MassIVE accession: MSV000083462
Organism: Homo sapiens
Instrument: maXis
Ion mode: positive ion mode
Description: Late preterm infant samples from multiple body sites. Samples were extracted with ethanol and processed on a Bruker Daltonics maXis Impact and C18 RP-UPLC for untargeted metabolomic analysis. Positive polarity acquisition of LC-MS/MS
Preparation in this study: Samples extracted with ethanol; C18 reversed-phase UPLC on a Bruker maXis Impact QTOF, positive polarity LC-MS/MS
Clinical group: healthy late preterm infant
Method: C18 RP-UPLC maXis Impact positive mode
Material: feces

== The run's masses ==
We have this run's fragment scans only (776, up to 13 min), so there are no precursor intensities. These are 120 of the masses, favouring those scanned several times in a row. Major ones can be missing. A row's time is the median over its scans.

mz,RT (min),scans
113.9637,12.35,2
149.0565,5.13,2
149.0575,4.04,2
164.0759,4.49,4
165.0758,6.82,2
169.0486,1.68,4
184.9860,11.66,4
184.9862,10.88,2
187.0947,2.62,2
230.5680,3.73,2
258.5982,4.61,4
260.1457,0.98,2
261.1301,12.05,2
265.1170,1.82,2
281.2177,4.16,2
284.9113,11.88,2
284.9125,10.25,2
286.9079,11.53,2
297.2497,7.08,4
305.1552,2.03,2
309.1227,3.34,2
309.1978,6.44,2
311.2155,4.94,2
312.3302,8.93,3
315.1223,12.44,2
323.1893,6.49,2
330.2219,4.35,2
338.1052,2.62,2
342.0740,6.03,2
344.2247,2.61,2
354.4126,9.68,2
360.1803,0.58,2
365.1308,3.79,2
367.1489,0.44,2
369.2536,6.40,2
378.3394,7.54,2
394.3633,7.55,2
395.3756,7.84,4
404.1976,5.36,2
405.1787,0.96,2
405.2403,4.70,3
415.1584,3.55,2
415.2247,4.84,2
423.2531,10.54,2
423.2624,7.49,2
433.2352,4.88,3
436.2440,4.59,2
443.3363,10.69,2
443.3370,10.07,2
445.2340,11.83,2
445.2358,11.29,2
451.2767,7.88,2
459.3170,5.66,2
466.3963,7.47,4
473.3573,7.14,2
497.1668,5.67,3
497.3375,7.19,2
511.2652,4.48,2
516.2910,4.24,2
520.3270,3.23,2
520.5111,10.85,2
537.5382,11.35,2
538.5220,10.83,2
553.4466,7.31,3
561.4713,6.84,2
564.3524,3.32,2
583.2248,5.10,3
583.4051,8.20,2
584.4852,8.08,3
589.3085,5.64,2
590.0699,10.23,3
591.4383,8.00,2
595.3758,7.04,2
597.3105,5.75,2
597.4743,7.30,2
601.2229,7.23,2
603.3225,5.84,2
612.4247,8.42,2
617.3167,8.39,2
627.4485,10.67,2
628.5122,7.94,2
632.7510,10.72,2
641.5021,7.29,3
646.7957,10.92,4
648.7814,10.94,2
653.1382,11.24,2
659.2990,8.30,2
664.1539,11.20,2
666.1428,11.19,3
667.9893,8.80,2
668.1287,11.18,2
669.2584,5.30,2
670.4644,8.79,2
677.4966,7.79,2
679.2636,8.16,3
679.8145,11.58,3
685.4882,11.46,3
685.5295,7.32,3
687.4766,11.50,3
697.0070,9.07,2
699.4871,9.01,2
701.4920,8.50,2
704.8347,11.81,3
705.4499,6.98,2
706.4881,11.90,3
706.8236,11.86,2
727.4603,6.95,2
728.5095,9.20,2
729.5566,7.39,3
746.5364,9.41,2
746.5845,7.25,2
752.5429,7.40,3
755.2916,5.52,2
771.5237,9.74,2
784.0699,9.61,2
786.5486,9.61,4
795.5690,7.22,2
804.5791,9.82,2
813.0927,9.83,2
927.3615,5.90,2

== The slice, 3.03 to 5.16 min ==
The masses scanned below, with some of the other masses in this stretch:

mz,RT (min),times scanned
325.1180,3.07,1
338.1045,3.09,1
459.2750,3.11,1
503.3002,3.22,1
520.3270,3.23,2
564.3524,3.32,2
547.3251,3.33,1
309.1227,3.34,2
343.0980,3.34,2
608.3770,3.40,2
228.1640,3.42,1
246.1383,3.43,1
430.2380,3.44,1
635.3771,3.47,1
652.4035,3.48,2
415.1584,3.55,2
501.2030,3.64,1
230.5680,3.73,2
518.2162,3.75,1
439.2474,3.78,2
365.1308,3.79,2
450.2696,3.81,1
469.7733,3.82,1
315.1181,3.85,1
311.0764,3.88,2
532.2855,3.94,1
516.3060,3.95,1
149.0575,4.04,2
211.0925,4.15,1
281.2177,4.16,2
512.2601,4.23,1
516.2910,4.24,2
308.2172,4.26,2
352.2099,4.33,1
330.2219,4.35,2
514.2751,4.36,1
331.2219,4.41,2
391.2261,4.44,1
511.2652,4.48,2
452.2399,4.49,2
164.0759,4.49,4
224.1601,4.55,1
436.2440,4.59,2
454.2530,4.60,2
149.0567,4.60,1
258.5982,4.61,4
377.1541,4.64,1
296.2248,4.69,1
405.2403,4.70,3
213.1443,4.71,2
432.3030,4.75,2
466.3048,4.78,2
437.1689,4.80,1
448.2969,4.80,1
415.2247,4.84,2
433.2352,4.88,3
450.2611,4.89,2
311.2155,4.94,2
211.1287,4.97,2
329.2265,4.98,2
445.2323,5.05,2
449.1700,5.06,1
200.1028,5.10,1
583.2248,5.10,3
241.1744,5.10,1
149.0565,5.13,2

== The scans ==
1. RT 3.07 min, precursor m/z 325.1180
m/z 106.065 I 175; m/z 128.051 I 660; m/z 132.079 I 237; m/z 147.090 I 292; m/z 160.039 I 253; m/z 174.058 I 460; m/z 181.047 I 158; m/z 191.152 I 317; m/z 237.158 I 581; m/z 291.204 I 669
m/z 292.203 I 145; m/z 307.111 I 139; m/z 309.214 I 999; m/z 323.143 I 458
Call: C15H21N2O4S+; most likely C15H20N2O4S as [M+H]+. No structure assigned. A better scan would help confirm this. (p = 0.73).
Peak assignments:
- 307.111: C15H19N2O3S+ (H2O lost)
- 237.158: C13H21N2O2+ (C2O2S lost)
- 174.058: C7H12NO2S+ (C8H9NO2 lost)
- 160.039: C9H6NO2+ (C6H15NO2S lost)
- 147.090: C9H11N2+ (C6H10O4S lost)
- 132.079: C9H10N+ (C6H11NO4S lost)
- 106.065: C7H8N+
Possible structures for C15H20N2O4S [M+H]+ (probability):
- CC1(C)SC(CNC(=O)C(O)c2ccccc2)NC1C(=O)O (in silico), p=0.12
- none of these, p=0.88

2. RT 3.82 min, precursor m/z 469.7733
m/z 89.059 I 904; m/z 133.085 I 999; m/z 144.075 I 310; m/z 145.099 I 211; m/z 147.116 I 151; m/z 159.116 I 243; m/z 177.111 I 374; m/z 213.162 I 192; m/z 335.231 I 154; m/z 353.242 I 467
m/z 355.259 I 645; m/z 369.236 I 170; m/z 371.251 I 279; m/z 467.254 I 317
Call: Low-mass fragments fit 89.059 C4H9O2+. Commonly read as 89.059 (polyethylene glycol unit), though other structures fit.

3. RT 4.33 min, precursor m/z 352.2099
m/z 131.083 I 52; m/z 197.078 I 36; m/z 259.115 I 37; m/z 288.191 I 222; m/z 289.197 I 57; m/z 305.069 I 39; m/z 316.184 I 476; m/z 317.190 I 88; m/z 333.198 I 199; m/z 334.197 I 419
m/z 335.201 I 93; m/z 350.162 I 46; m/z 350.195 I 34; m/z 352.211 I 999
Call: Tentative composition C19H30NO5+. A better scan would help confirm this.

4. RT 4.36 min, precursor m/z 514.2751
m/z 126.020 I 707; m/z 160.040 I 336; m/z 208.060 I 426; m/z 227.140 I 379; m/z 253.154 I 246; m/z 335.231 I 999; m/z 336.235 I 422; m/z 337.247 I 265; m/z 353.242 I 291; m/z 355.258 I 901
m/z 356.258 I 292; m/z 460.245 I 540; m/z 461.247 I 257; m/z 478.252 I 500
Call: Precursor loses 2 H2O to 478.252, 3 H2O to 460.245.

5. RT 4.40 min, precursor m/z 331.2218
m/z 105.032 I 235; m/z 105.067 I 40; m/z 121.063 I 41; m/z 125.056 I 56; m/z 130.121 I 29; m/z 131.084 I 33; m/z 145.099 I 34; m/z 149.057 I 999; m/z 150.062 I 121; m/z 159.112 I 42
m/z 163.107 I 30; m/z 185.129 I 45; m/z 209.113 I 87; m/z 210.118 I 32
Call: Tentative composition C21H29O3+. The selected precursor is its M+2 isotope peak.

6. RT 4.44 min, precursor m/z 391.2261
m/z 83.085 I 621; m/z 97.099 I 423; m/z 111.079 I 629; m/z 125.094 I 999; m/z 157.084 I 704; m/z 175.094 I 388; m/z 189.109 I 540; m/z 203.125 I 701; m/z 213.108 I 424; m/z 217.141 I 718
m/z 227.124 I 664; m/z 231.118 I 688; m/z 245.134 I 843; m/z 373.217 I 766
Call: Tentative composition C20H33F2O5+. A better scan would help confirm this. (p = 0.85).
Peak assignments:
- 373.217: C20H31F2O4+ (H2O lost)
- 245.134: C13H19F2O2+ (C7H14O3 lost)
- 231.118: C12H17F2O2+ (C8H16O3 lost)
- 227.124: C13H17F2O+ (C7H16O4 lost)
- 157.084: C9H11F2+
- 111.079: C7H11O+
- 83.085: C6H11+

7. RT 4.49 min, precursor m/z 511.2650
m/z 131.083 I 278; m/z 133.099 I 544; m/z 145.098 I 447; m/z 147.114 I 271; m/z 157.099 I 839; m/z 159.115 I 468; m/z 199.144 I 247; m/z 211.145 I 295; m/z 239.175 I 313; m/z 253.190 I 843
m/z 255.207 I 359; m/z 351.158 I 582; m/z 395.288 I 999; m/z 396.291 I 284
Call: Tentative formulas, best first: C28H40NaO7+ 0.12.

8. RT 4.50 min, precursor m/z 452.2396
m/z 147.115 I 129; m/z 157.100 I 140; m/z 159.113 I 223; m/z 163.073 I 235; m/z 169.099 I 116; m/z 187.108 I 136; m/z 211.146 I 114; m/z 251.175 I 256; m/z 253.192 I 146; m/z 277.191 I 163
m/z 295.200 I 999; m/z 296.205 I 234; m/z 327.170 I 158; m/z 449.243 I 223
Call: Tentative formulas, best first: C22H34N3O7+ 0.27.

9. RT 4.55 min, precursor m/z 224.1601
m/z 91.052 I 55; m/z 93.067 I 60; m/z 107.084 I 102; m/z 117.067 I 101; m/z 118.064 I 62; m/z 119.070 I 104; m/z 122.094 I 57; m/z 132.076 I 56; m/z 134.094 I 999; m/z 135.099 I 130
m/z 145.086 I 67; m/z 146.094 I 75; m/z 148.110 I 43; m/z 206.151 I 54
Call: Tentative formulas, best first: C8H22N3O4+ 0.64. The first would be C8H21N3O4 as [M+H]+. If C8H22N3O4+: assigned product ions: 206.151 C8H20N3O3+, 145.086 C7H13O3+, 122.094 C3H12N3O2+, 119.070 C5H11O3+, 118.064 C8H8N+, 117.067 C4H9N2O2+, 93.067 C2H9N2O2+.

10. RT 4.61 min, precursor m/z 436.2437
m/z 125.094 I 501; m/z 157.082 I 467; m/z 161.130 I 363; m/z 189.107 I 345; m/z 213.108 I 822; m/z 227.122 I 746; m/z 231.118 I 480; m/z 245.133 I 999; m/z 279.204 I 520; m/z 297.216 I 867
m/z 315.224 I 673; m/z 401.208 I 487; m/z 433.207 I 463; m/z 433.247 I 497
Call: Precursor loses H2O + NH3 to 401.208.

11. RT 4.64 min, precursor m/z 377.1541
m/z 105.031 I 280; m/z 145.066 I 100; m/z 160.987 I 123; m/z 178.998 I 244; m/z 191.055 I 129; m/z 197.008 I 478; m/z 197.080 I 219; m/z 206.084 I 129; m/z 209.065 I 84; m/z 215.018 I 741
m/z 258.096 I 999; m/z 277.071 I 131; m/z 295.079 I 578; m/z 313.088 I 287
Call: Tentative formulas, best first: C15H25N2O9+ 0.17.

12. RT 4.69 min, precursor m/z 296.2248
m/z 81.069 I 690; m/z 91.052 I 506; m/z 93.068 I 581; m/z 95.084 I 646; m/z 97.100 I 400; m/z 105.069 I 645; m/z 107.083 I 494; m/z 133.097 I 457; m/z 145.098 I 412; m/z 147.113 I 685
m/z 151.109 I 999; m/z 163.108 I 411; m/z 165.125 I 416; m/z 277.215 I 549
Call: Tentative composition C17H30NO3+. Much of the strong signal is not assigned to this ion.

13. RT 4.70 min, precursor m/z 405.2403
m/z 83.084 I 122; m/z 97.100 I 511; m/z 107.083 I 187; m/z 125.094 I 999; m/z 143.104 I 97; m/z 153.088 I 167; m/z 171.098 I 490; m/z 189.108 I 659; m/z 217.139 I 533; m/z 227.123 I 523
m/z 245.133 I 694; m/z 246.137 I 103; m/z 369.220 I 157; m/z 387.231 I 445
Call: Precursor loses H2O to 387.231, 2 H2O to 369.220. Low-mass fragments fit 97.100 C7H13+, 83.084 C6H11+.

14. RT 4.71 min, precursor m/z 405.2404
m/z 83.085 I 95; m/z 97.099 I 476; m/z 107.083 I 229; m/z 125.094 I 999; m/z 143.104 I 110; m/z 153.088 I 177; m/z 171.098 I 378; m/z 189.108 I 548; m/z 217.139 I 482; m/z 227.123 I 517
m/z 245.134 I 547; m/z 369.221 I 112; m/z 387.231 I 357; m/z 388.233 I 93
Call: Precursor loses H2O to 387.231, 2 H2O to 369.221. Low-mass fragments fit 83.085 C6H11+.

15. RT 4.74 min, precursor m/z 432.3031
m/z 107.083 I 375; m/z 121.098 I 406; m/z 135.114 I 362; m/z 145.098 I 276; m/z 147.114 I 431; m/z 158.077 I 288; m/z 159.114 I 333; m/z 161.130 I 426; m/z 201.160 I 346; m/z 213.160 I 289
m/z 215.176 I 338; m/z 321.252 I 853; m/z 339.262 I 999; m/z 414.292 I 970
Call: Precursor loses H2O to 414.292. Tentative formulas, best first: C21H42N3O6+ 0.12.

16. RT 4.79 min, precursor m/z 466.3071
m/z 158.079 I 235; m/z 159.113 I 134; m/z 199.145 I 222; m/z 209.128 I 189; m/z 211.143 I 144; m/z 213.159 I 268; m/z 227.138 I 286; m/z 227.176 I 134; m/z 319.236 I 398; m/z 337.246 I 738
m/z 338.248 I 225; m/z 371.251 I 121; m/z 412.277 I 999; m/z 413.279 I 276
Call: Precursor loses 3 H2O to 412.277. Tentative formulas, best first: C28H40N3O3+ 0.11.

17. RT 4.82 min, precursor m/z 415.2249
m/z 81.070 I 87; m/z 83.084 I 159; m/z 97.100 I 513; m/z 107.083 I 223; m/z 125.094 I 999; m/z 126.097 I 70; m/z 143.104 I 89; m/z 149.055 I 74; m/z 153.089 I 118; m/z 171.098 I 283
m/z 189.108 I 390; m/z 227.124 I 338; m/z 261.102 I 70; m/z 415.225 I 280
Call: Low-mass fragments fit 97.100 C7H13+, 83.084 C6H11+.

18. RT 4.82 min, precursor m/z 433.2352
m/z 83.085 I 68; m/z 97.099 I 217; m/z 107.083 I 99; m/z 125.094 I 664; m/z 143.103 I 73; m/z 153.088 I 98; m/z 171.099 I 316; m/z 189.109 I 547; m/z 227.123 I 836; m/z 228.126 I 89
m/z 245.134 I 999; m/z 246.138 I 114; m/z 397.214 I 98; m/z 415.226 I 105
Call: Precursor loses H2O to 415.226. Low-mass fragments fit 83.085 C6H11+.

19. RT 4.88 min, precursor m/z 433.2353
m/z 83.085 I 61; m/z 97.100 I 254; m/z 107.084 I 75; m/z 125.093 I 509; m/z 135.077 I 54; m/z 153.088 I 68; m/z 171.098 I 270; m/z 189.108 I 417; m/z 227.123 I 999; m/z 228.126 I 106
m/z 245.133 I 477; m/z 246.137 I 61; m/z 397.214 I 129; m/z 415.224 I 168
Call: Precursor loses H2O to 415.224, 2 H2O to 397.214. Low-mass fragments fit 97.100 C7H13+, 83.085 C6H11+.

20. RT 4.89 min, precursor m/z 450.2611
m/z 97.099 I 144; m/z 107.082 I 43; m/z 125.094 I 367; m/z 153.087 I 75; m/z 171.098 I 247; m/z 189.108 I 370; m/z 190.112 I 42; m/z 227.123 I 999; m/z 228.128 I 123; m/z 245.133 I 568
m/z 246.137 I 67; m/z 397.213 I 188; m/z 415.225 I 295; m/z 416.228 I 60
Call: Precursor loses H2O + NH3 to 415.225. Low-mass fragments fit 97.099 C7H13+.

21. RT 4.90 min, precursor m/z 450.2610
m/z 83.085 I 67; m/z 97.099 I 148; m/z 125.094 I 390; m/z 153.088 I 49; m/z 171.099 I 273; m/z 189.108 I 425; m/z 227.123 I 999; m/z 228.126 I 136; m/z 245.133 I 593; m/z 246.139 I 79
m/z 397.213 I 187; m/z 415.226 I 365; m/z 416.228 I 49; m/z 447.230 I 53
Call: Precursor loses H2O + NH3 to 415.226. Low-mass fragments fit 83.085 C6H11+.

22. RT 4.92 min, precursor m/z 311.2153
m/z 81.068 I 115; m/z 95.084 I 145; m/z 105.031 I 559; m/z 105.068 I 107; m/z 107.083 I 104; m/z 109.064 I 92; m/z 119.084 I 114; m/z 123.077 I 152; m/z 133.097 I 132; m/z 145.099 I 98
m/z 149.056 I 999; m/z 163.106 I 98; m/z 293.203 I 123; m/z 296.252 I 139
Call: Precursor loses H2O to 293.203. Low-mass fragments fit 163.106 C6H15N2O3+.

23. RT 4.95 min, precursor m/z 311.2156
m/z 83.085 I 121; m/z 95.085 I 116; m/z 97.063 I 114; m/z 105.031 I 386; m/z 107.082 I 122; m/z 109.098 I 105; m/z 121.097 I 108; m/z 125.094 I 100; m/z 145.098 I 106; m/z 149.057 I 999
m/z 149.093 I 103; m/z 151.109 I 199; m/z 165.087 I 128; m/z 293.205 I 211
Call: Precursor loses H2O to 293.205. Low-mass fragments fit 83.085 C6H11+.

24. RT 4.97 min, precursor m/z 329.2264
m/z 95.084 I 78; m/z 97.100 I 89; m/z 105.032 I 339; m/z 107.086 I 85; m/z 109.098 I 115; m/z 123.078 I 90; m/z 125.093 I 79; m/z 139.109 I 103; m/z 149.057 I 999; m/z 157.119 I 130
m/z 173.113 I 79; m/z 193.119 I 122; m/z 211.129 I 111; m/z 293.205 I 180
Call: Precursor loses 2 H2O to 293.205. Low-mass fragments fit 97.100 C7H13+.

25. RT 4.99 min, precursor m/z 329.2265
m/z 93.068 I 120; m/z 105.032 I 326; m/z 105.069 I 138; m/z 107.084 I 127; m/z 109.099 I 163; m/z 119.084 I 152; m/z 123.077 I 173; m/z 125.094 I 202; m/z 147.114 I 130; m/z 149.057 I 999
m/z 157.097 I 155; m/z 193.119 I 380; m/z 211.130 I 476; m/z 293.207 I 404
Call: Precursor loses 2 H2O to 293.207.

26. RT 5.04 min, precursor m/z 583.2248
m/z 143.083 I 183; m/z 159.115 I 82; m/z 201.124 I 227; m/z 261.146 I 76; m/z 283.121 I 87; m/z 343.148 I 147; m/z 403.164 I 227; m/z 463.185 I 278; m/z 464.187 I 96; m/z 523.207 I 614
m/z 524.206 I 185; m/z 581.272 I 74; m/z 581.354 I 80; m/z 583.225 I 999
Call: Precursor loses C2H4O2 to 523.207, C6H12O6 to 403.164.

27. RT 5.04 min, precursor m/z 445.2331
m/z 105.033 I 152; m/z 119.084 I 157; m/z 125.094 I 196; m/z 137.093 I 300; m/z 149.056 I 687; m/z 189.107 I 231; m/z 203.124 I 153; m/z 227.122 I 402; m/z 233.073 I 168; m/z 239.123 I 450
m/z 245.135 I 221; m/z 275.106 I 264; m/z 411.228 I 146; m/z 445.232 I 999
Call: No confident match or formula.

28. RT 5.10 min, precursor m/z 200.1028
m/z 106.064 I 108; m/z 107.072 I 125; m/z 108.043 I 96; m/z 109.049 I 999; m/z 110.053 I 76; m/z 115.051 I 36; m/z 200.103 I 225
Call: Tentative composition C8H14N3O3+. A better scan would help confirm this. (p = 0.76).
Peak assignments:
- 200.103: C8H14N3O3+ precursor
- 108.043: C6H6NO+ (C2H8N2O2 lost)
- 107.072: C4H11O3+ (C4H3N3 lost)
- 106.064: C7H8N+ (CH6N2O3 lost)

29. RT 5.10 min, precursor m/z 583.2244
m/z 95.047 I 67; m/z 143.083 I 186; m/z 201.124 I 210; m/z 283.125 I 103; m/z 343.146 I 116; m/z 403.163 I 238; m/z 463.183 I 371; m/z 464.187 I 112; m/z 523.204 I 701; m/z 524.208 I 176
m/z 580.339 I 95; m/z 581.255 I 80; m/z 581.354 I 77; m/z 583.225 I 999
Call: Precursor loses C2H4O2 to 523.204, C6H12O6 to 403.163.

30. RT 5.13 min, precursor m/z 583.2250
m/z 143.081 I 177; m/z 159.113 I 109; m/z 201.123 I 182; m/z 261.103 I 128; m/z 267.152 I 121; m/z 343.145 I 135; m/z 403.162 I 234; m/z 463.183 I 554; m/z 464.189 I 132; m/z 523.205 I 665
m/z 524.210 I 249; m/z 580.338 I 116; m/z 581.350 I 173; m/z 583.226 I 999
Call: Precursor loses C2H4O2 to 523.205, C6H12O6 to 403.162.

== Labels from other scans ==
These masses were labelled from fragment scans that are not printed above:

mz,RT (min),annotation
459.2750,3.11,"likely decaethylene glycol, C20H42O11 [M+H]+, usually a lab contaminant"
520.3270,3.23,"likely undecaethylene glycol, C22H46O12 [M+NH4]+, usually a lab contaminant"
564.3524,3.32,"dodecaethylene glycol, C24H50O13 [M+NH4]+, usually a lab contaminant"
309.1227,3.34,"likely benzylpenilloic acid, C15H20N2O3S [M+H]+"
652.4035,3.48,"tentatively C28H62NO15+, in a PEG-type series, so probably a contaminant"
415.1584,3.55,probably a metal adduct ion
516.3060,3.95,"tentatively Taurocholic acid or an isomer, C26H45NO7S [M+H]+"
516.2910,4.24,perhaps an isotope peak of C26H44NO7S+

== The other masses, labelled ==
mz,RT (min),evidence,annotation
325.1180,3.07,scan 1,probably C15H20N2O4S [M+H]+
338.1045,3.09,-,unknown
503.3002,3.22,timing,"probably [M+H]+ of the molecule that gives 520.3270 (likely undecaethylene glycol), usually a lab contaminant"
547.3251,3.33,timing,"probably [M+H]+ of the molecule that gives 564.3524 (dodecaethylene glycol), usually a lab contaminant"
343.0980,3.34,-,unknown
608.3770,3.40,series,"probably a PEG-type polymer or detergent, in a series with steps of C2H4O"
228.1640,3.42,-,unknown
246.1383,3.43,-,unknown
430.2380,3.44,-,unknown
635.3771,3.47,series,"probably a PEG-type polymer or detergent, in a series with steps of C2H4O"
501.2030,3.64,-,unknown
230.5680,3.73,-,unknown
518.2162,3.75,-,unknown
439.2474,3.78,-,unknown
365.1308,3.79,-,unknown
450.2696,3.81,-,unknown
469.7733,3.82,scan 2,unknown
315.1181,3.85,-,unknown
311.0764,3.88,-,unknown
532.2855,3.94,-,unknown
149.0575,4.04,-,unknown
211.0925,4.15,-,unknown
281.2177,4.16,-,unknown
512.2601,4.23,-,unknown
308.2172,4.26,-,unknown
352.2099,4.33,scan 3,tentatively C19H30NO5+
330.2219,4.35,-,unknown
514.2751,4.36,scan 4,unknown
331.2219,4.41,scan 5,perhaps an isotope peak of C21H29O3+
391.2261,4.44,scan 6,tentatively C20H33F2O5+
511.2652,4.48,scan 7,unknown
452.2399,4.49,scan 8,unknown
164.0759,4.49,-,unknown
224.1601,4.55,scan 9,unknown
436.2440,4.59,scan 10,unknown
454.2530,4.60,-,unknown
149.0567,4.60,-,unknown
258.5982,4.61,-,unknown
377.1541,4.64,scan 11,unknown
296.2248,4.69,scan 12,tentatively C17H30NO3+ (the spectrum may be mixed)
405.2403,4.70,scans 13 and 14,unknown
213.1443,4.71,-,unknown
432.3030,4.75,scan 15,unknown
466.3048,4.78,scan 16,unknown
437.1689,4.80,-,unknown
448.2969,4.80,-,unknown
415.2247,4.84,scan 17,unknown
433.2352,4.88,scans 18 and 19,unknown
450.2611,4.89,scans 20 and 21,unknown
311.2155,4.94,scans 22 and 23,unknown
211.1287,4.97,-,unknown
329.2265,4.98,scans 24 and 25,unknown
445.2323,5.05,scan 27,unknown
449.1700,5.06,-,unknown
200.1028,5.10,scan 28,tentatively C8H14N3O3+
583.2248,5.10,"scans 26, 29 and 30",unknown
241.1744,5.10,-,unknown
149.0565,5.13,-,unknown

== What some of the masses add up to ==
- At 3.23 min, 2 masses probably come from one molecule, likely undecaethylene glycol (C22H46O12), usually a lab contaminant: 520.3270 [M+NH4]+ and 503.3002 [M+H]+.
- At 3.32 min, 2 masses probably come from one molecule, dodecaethylene glycol (C24H50O13), usually a lab contaminant: 564.3524 [M+NH4]+ and 547.3251 [M+H]+.